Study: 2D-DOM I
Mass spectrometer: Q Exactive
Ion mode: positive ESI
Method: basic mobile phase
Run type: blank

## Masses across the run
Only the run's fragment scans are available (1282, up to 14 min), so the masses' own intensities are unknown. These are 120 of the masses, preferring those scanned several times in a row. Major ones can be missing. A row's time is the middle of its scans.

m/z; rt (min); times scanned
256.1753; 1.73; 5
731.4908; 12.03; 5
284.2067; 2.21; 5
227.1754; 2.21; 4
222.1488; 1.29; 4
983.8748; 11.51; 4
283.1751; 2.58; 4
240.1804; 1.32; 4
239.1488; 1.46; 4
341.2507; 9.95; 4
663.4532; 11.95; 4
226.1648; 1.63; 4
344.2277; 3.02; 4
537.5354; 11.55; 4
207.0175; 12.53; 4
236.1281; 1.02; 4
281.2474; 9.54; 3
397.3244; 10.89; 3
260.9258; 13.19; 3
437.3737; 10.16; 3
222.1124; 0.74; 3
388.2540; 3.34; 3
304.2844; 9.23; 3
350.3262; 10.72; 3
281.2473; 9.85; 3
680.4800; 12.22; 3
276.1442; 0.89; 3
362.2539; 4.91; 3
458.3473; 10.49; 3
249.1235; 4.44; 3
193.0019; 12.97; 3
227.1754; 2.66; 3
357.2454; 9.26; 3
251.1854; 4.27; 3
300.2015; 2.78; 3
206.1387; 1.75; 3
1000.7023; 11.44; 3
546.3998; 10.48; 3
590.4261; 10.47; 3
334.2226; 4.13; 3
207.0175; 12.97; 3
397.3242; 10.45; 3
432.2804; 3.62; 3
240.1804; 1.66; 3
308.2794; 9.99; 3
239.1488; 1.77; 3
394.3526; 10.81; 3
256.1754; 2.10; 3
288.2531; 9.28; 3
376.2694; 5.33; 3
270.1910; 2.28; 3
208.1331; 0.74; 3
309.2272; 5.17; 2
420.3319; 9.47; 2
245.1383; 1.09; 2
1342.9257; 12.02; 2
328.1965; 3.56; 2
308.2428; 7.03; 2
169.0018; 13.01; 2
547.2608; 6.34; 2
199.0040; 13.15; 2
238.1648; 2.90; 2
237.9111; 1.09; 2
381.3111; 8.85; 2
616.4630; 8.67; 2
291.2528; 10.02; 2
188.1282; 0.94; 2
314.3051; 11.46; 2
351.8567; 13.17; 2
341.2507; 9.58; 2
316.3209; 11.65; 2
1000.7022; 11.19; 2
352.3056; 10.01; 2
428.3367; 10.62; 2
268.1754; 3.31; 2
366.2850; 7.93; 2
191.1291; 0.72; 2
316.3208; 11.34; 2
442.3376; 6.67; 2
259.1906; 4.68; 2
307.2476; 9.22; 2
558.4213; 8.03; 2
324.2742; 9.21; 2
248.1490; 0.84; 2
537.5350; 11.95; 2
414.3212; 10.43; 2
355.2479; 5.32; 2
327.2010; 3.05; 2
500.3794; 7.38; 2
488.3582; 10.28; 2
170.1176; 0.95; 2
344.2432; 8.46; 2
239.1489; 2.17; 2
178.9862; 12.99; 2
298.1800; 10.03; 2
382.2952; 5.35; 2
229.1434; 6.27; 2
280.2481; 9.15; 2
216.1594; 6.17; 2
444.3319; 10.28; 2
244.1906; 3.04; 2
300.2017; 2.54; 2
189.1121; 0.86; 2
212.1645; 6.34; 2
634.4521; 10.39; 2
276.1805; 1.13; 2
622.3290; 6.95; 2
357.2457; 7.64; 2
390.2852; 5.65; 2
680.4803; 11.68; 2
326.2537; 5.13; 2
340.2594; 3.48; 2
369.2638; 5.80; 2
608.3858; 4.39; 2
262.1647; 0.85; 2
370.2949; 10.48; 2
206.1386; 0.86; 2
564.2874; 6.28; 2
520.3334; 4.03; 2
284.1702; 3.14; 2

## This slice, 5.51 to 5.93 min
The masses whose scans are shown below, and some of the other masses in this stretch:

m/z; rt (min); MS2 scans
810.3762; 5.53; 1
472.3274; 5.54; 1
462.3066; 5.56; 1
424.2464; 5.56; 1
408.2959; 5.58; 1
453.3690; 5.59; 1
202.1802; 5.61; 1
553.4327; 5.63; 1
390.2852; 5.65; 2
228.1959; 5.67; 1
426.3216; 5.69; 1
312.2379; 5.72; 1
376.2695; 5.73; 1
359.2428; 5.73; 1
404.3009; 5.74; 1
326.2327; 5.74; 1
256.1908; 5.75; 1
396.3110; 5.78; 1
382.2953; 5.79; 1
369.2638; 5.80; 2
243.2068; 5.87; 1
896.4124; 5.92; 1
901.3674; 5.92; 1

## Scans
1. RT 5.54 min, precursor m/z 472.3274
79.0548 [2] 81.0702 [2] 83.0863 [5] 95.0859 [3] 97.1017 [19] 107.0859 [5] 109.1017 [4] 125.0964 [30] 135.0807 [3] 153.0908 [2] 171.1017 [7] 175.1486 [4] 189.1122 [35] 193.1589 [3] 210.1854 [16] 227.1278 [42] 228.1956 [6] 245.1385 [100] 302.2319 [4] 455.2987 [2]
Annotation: Ion formula probably C25H46NO7+.
Annotated peaks:
83.0863: C6H11+
97.1017: C7H13+
107.0859: C8H11+
125.0964: C8H13O+
171.1017: C9H15O3+
175.1486: C13H19+
189.1122: C9H17O4+
210.1854: C13H24NO+
227.1278: C12H19O4+
228.1956: C13H26NO2+
245.1385: C12H21O5+

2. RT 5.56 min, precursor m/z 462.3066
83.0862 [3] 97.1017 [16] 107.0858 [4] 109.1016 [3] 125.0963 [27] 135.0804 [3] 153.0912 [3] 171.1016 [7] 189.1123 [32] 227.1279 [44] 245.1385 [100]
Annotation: Ion formula probably C23H44NO8+.
Annotated peaks:
97.1017: C7H13+
107.0858: C8H11+
125.0963: C8H13O+
171.1016: C9H15O3+
189.1123: C9H17O4+
227.1279: C12H19O4+
245.1385: C12H21O5+

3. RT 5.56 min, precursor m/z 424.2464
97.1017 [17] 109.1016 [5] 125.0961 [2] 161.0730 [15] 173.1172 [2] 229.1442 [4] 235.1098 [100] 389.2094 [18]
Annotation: Candidate ion formulas, none certain: C19H39NO7P+ 0.29. Mass differences fit H2O + NH3 to 389.2094. Small ions: 109.1016 C8H13+, 97.1017 C7H13+.

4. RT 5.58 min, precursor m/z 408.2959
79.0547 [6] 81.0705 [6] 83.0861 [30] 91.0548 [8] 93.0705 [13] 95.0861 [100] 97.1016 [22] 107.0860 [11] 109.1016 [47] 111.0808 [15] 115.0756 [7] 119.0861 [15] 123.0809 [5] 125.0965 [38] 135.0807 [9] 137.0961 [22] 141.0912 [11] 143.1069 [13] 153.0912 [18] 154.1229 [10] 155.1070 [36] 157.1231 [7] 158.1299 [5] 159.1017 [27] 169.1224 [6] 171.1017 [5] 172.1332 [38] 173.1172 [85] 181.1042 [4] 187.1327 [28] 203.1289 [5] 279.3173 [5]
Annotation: Composition C20H42NO7+; not identified further. This ion alone may not settle the call.
Annotated peaks:
79.0547: C6H7+
81.0705: C6H9+
83.0861: C6H11+
91.0548: C7H7+
93.0705: C7H9+
95.0861: C7H11+
97.1016: C7H13+
107.0860: C8H11+
109.1016: C8H13+
111.0808: C7H11O+
115.0756: C6H11O2+
119.0861: C9H11+
123.0809: C8H11O+
125.0965: C8H13O+
135.0807: C9H11O+
137.0961: C9H13O+
141.0912: C8H13O2+
143.1069: C8H15O2+
153.0912: C9H13O2+
154.1229: C9H16NO+
155.1070: C9H15O2+
157.1231: C9H17O2+
159.1017: C8H15O3+
169.1224: C10H17O2+
171.1017: C9H15O3+
172.1332: C9H18NO2+
173.1172: C9H17O3+
187.1327: C10H19O3+
203.1289: C10H19O4+

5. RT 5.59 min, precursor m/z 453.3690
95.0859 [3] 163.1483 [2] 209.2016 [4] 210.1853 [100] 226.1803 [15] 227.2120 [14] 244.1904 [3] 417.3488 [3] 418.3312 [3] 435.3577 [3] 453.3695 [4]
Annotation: Ion formula probably C26H49N2O4+.
Annotated peaks:
210.1853: C13H24NO+
226.1803: C13H24NO2+
227.2120: C13H27N2O+
453.3695: C26H49N2O4+ precursor

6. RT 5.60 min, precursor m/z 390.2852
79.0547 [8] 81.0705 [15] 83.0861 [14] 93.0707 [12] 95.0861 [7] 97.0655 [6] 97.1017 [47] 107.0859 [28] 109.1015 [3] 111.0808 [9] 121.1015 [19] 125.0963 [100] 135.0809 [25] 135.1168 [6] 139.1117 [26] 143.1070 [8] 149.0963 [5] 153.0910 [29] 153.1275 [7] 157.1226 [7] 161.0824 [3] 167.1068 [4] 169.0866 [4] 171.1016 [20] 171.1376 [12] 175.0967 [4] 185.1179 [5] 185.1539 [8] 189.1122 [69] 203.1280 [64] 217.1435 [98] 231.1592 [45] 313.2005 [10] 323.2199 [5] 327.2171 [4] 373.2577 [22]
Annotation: Composition C20H40NO6+; not identified further.
Annotated peaks:
79.0547: C6H7+
81.0705: C6H9+
83.0861: C6H11+
93.0707: C7H9+
95.0861: C7H11+
97.0655: C6H9O+
97.1017: C7H13+
107.0859: C8H11+
111.0808: C7H11O+
121.1015: C9H13+
125.0963: C8H13O+
135.0809: C9H11O+
135.1168: C10H15+
139.1117: C9H15O+
143.1070: C8H15O2+
149.0963: C10H13O+
153.0910: C9H13O2+
153.1275: C10H17O+
157.1226: C9H17O2+
169.0866: C9H13O3+
171.1016: C9H15O3+
171.1376: C10H19O2+
185.1179: C10H17O3+
185.1539: C11H21O2+
189.1122: C9H17O4+
203.1280: C10H19O4+
217.1435: C11H21O4+
231.1592: C12H23O4+

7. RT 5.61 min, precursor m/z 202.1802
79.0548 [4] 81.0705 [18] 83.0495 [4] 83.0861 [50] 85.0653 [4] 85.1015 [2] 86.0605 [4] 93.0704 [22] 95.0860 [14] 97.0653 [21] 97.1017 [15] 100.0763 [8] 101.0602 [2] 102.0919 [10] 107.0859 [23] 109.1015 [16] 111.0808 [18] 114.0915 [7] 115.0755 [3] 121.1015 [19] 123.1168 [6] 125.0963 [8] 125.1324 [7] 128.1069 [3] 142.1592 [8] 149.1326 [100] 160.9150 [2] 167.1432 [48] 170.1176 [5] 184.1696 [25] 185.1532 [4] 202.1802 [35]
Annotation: Composition C11H24NO2+; not identified further.
Annotated peaks:
79.0548: C6H7+
81.0705: C6H9+
83.0861: C6H11+
93.0704: C7H9+
95.0860: C7H11+
97.0653: C6H9O+
97.1017: C7H13+
100.0763: C5H10NO+
102.0919: C5H12NO+
107.0859: C8H11+
109.1015: C8H13+
111.0808: C7H11O+
114.0915: C6H12NO+ (C5H12O lost)
121.1015: C9H13+
123.1168: C9H15+
125.0963: C8H13O+
125.1324: C9H17+ (C2H7NO2 lost)
142.1592: C9H20N+ (C2H4O2 lost)
149.1326: C11H17+ (2 H2O + NH3 lost)
167.1432: C11H19O+ (H2O + NH3 lost)
184.1696: C11H22NO+ (H2O lost)
202.1802: C11H24NO2+ precursor

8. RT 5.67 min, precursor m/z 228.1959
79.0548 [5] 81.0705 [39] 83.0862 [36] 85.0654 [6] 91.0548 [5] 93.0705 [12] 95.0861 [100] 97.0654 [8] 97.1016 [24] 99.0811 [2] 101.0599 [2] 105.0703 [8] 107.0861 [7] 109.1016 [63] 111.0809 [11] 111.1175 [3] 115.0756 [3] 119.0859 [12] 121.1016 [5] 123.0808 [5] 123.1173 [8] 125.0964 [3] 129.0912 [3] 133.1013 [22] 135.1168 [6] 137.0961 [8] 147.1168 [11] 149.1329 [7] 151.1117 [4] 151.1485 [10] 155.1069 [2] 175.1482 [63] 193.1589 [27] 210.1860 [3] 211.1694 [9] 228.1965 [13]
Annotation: Composition C13H26NO2+; not identified further. Class: Fatty Acyls.
Annotated peaks:
79.0548: C6H7+
81.0705: C6H9+
83.0862: C6H11+
85.0654: C5H9O+
91.0548: C7H7+
93.0705: C7H9+
95.0861: C7H11+
97.0654: C6H9O+
97.1016: C7H13+
105.0703: C8H9+
107.0861: C8H11+
109.1016: C8H13+
111.0809: C7H11O+
119.0859: C9H11+
121.1016: C9H13+
123.0808: C8H11O+
123.1173: C9H15+
133.1013: C10H13+
135.1168: C10H15+
147.1168: C11H15+
149.1329: C11H17+
151.1485: C11H19+ (C2H7NO2 lost)
175.1482: C13H19+ (2 H2O + NH3 lost)
193.1589: C13H21O+ (H2O + NH3 lost)
211.1694: C13H23O2+ (NH3 lost)
228.1965: C13H26NO2+ precursor

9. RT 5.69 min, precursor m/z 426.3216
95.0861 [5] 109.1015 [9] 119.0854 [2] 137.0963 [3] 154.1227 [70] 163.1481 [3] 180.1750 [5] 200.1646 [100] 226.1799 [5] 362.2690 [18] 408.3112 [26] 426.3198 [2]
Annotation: C24H44NO5+; most likely C24H43NO5 as [M+H]+. No structure assigned.
Annotated peaks:
95.0861: C7H11+
109.1015: C8H13+
154.1227: C9H16NO+
180.1750: C12H22N+
200.1646: C11H22NO2+
226.1799: C13H24NO2+
362.2690: C22H36NO3+
408.3112: C24H42NO4+ (H2O lost)
426.3198: C24H44NO5+ precursor

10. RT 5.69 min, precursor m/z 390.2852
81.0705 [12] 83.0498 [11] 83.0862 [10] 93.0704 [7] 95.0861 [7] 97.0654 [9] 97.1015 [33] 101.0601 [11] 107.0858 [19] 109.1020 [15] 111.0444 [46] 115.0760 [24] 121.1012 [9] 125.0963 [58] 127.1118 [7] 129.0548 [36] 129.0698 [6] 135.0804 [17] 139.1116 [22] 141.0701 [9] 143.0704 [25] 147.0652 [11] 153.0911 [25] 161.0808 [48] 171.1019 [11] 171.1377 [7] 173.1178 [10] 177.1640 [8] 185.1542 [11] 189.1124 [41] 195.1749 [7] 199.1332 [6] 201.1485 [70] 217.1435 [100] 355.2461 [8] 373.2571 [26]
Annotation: Ion formula probably C20H40NO6+.
Annotated peaks:
81.0705: C6H9+
83.0498: C5H7O+
83.0862: C6H11+
93.0704: C7H9+
95.0861: C7H11+
97.0654: C6H9O+
97.1015: C7H13+
101.0601: C5H9O2+
107.0858: C8H11+
109.1020: C8H13+
111.0444: C6H7O2+
115.0760: C6H11O2+
121.1012: C9H13+
125.0963: C8H13O+
127.1118: C8H15O+
129.0548: C6H9O3+
129.0698: C10H9+
135.0804: C9H11O+
139.1116: C9H15O+
141.0701: C11H9+
143.0704: C7H11O3+
147.0652: C6H11O4+
153.0911: C9H13O2+
161.0808: C7H13O4+
171.1019: C9H15O3+
171.1377: C10H19O2+
173.1178: C9H17O3+
177.1640: C13H21+
185.1542: C11H21O2+
189.1124: C9H17O4+
195.1749: C13H23O+
199.1332: C11H19O3+
201.1485: C11H21O3+
217.1435: C11H21O4+

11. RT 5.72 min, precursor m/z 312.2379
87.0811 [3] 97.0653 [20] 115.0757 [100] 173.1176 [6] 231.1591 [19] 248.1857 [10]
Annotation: Small ions: 97.0653 C6H9O+.

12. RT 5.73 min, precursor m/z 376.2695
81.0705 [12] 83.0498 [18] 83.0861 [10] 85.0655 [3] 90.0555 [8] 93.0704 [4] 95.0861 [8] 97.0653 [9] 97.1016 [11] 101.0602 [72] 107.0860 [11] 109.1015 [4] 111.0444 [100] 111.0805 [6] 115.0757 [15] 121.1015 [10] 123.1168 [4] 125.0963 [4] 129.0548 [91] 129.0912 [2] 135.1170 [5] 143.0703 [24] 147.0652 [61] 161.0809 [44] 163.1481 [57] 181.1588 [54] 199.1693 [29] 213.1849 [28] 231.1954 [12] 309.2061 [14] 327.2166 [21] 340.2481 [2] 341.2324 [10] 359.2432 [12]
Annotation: Composition C19H38NO6+; not identified further. Class: Fatty Acyls.
Annotated peaks:
81.0705: C6H9+
83.0498: C5H7O+
83.0861: C6H11+
93.0704: C7H9+
95.0861: C7H11+
97.0653: C6H9O+
97.1016: C7H13+
101.0602: C5H9O2+
107.0860: C8H11+
109.1015: C8H13+
111.0444: C6H7O2+
111.0805: C7H11O+
115.0757: C6H11O2+
121.1015: C9H13+
123.1168: C9H15+
125.0963: C8H13O+
129.0548: C6H9O3+
135.1170: C10H15+
143.0703: C7H11O3+
147.0652: C6H11O4+
161.0809: C7H13O4+
163.1481: C12H19+
181.1588: C12H21O+
199.1693: C12H23O2+
213.1849: C13H25O2+
231.1954: C13H27O3+
309.2061: C18H29O4+
327.2166: C18H31O5+
341.2324: C19H33O5+ (H2O + NH3 lost)
359.2432: C19H35O6+ (NH3 lost)

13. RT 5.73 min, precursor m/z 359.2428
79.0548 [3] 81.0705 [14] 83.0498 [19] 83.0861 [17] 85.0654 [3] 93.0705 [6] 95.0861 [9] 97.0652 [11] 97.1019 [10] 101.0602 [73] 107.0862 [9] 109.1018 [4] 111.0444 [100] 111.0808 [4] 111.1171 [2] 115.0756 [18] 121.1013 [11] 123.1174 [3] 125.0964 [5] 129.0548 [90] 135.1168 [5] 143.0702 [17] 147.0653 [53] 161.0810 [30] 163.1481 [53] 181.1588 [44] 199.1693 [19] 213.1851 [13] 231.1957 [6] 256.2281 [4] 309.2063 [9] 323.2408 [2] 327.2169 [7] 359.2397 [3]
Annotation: C19H35O6+; most likely C19H34O6 as [M+H]+. No structure assigned. Class: Fatty Acyls.
Annotated peaks:
81.0705: C6H9+
83.0498: C5H7O+
83.0861: C6H11+
93.0705: C7H9+
95.0861: C7H11+
97.0652: C6H9O+
97.1019: C7H13+
101.0602: C5H9O2+
107.0862: C8H11+
109.1018: C8H13+
111.0444: C6H7O2+
111.0808: C7H11O+
115.0756: C6H11O2+
121.1013: C9H13+
125.0964: C8H13O+
129.0548: C6H9O3+
135.1168: C10H15+
143.0702: C7H11O3+
147.0653: C6H11O4+
161.0810: C7H13O4+
163.1481: C12H19+
181.1588: C12H21O+
199.1693: C12H23O2+
213.1851: C13H25O2+
231.1957: C13H27O3+
309.2063: C18H29O4+
327.2169: C18H31O5+ (CH4O lost)
359.2397: C19H35O6+ precursor

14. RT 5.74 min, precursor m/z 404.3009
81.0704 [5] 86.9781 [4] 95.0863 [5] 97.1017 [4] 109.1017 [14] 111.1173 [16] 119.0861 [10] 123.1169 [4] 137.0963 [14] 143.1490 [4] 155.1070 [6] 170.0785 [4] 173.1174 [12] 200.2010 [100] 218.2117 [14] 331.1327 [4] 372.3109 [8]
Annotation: Ion formula probably C21H42NO6+.
Annotated peaks:
81.0704: C6H9+
95.0863: C7H11+
97.1017: C7H13+
109.1017: C8H13+
111.1173: C8H15+
119.0861: C9H11+
137.0963: C9H13O+
155.1070: C9H15O2+
173.1174: C9H17O3+
200.2010: C12H26NO+
218.2117: C12H28NO2+

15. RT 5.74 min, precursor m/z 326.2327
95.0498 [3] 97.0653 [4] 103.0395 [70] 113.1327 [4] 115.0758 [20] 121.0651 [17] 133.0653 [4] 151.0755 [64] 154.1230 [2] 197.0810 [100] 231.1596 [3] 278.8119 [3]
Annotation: C18H32NO4+; most likely C18H28O4 as [M+NH4]+. No structure assigned.
Annotated peaks:
103.0395: C4H7O3+
115.0758: C6H11O2+
121.0651: C8H9O+
133.0653: C9H9O+
151.0755: C9H11O2+
197.0810: C10H13O4+
Chance of each structure for C18H28O4 [M+NH4]+:
CC(C)(C)CC(C)(C)c1ccc(OCCOCC(=O)O)cc1 (0.48)
2-[2-[4-(2-methylheptan-2-yl)phenoxy]ethoxy]acetic acid, CCCCCC(C)(C)c1ccc(OCCOCC(=O)O)cc1 (0.03)
something else (0.49)

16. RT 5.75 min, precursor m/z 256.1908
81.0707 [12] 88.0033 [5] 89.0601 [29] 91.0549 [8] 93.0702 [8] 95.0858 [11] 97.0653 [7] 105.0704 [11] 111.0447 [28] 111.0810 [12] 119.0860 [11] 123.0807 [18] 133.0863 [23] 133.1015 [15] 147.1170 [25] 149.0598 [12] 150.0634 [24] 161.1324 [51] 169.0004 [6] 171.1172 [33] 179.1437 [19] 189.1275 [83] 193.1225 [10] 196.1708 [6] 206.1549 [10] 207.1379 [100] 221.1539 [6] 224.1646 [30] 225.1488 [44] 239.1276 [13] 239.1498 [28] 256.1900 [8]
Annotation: Composition C14H26NO3+; not identified further.
Annotated peaks:
81.0707: C6H9+
91.0549: C7H7+
93.0702: C7H9+
95.0858: C7H11+
97.0653: C6H9O+
105.0704: C8H9+
111.0447: C6H7O2+
111.0810: C7H11O+
119.0860: C9H11+
123.0807: C8H11O+
133.1015: C10H13+
147.1170: C11H15+
161.1324: C12H17+
171.1172: C13H15+
179.1437: C12H19O+ (C2H7NO2 lost)
189.1275: C13H17O+
193.1225: C12H17O2+
196.1708: C12H22NO+ (C2H4O2 lost)
206.1549: C13H20NO+
207.1379: C13H19O2+
221.1539: C14H21O2+ (H2O + NH3 lost)
224.1646: C13H22NO2+ (CH4O lost)
225.1488: C13H21O3+ (CH5N lost)
256.1900: C14H26NO3+ precursor

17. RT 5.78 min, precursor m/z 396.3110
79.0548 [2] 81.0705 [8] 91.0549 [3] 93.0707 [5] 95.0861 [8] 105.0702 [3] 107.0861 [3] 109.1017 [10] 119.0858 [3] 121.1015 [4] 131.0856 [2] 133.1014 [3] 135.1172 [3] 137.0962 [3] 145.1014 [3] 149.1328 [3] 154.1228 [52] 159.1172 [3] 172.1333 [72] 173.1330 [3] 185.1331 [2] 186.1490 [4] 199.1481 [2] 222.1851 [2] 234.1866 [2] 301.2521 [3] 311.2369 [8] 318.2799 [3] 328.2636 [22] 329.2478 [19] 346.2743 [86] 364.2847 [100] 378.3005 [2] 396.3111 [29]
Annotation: Composition C23H42NO4+; not identified further.
Annotated peaks:
81.0705: C6H9+
93.0707: C7H9+
95.0861: C7H11+
109.1017: C8H13+
121.1015: C9H13+
154.1228: C9H16NO+
172.1333: C9H18NO2+
186.1490: C10H20NO2+
311.2369: C22H31O+
328.2636: C22H34NO+
329.2478: C22H33O2+
346.2743: C22H36NO2+
364.2847: C22H38NO3+ (CH4O lost)
396.3111: C23H42NO4+ precursor

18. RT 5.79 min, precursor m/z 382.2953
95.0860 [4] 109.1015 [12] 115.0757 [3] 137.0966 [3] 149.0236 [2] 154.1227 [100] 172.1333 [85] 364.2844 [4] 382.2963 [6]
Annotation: Composition C22H40NO4+; not identified further.
Annotated peaks:
109.1015: C8H13+
154.1227: C9H16NO+
172.1333: C9H18NO2+
364.2844: C22H38NO3+ (H2O lost)
382.2963: C22H40NO4+ precursor

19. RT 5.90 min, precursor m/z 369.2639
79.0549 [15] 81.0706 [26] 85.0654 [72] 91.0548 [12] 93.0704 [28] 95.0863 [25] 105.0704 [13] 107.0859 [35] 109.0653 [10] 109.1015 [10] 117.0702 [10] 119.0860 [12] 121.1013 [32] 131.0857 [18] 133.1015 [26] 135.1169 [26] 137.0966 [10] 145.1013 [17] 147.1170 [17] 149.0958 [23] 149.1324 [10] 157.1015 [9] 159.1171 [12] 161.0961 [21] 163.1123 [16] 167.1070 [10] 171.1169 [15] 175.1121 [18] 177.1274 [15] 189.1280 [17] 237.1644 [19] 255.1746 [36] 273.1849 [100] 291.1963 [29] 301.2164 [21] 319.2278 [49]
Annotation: C21H37O5+; most likely C21H36O5 as [M+H]+. No structure assigned.
Annotated peaks:
79.0549: C6H7+
81.0706: C6H9+
85.0654: C5H9O+
91.0548: C7H7+
93.0704: C7H9+
95.0863: C7H11+
105.0704: C8H9+
107.0859: C8H11+
109.0653: C7H9O+
109.1015: C8H13+
117.0702: C9H9+
119.0860: C9H11+
121.1013: C9H13+
131.0857: C10H11+
133.1015: C10H13+
135.1169: C10H15+
137.0966: C9H13O+
145.1013: C11H13+
147.1170: C11H15+
149.0958: C10H13O+
149.1324: C11H17+
157.1015: C12H13+
159.1171: C12H15+
161.0961: C11H13O+
163.1123: C11H15O+
167.1070: C10H15O2+
171.1169: C13H15+
175.1121: C12H15O+
177.1274: C12H17O+
189.1280: C13H17O+
237.1644: C18H21+
255.1746: C18H23O+
273.1849: C18H25O2+
291.1963: C18H27O3+
301.2164: C20H29O2+
319.2278: C20H31O3+

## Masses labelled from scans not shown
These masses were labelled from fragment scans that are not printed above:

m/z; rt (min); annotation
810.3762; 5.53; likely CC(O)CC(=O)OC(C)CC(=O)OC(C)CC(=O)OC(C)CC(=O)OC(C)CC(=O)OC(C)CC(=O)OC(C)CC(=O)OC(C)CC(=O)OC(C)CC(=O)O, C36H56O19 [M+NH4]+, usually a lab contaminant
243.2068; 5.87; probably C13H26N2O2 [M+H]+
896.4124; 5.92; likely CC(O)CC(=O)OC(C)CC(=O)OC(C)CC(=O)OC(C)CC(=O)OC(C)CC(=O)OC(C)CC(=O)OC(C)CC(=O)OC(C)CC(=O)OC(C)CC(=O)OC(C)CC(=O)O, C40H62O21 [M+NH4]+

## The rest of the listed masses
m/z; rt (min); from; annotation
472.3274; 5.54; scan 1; tentatively C25H46NO7+
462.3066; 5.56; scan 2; tentatively C23H44NO8+
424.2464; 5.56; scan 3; no label
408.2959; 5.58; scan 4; probably C20H42NO7+
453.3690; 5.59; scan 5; tentatively C26H49N2O4+
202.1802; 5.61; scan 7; C11H24NO2+
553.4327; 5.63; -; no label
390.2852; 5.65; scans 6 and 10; C20H40NO6+
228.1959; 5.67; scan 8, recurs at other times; C13H26NO2+ (perhaps background, or a peak's tail)
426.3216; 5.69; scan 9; probably C24H43NO5 [M+H]+
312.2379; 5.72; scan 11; no label
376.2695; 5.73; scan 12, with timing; probably [M+NH4]+ of the molecule that gives 359.2428 (C19H34O6)
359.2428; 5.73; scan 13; probably C19H34O6 [M+H]+
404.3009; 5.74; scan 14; tentatively C21H42NO6+
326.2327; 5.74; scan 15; probably C18H28O4 [M+NH4]+, in a PEG-type series, so probably a contaminant
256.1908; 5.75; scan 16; C14H26NO3+
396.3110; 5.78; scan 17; C23H42NO4+
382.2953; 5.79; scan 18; C22H40NO4+
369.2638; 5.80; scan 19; probably C21H36O5 [M+H]+
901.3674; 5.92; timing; probably [M+Na]+ of the molecule that gives 896.4124 (C40H62O21)

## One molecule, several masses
- At 5.73 min, 2 masses probably come from one molecule, C19H34O6: 359.2428 [M+H]+ and 376.2695 [M+NH4]+.
- At 5.92 min, 2 masses probably come from one molecule, likely CC(O)CC(=O)OC(C)CC(=O)OC(C)CC(=O)OC(C)CC(=O)OC(C)CC(=O)OC(C)CC(=O)OC(C)CC(=O)OC(C)CC(=O)OC(C)CC(=O)OC(C)CC(=O)O (C40H62O21): 896.4124 [M+NH4]+ and 901.3674 [M+Na]+.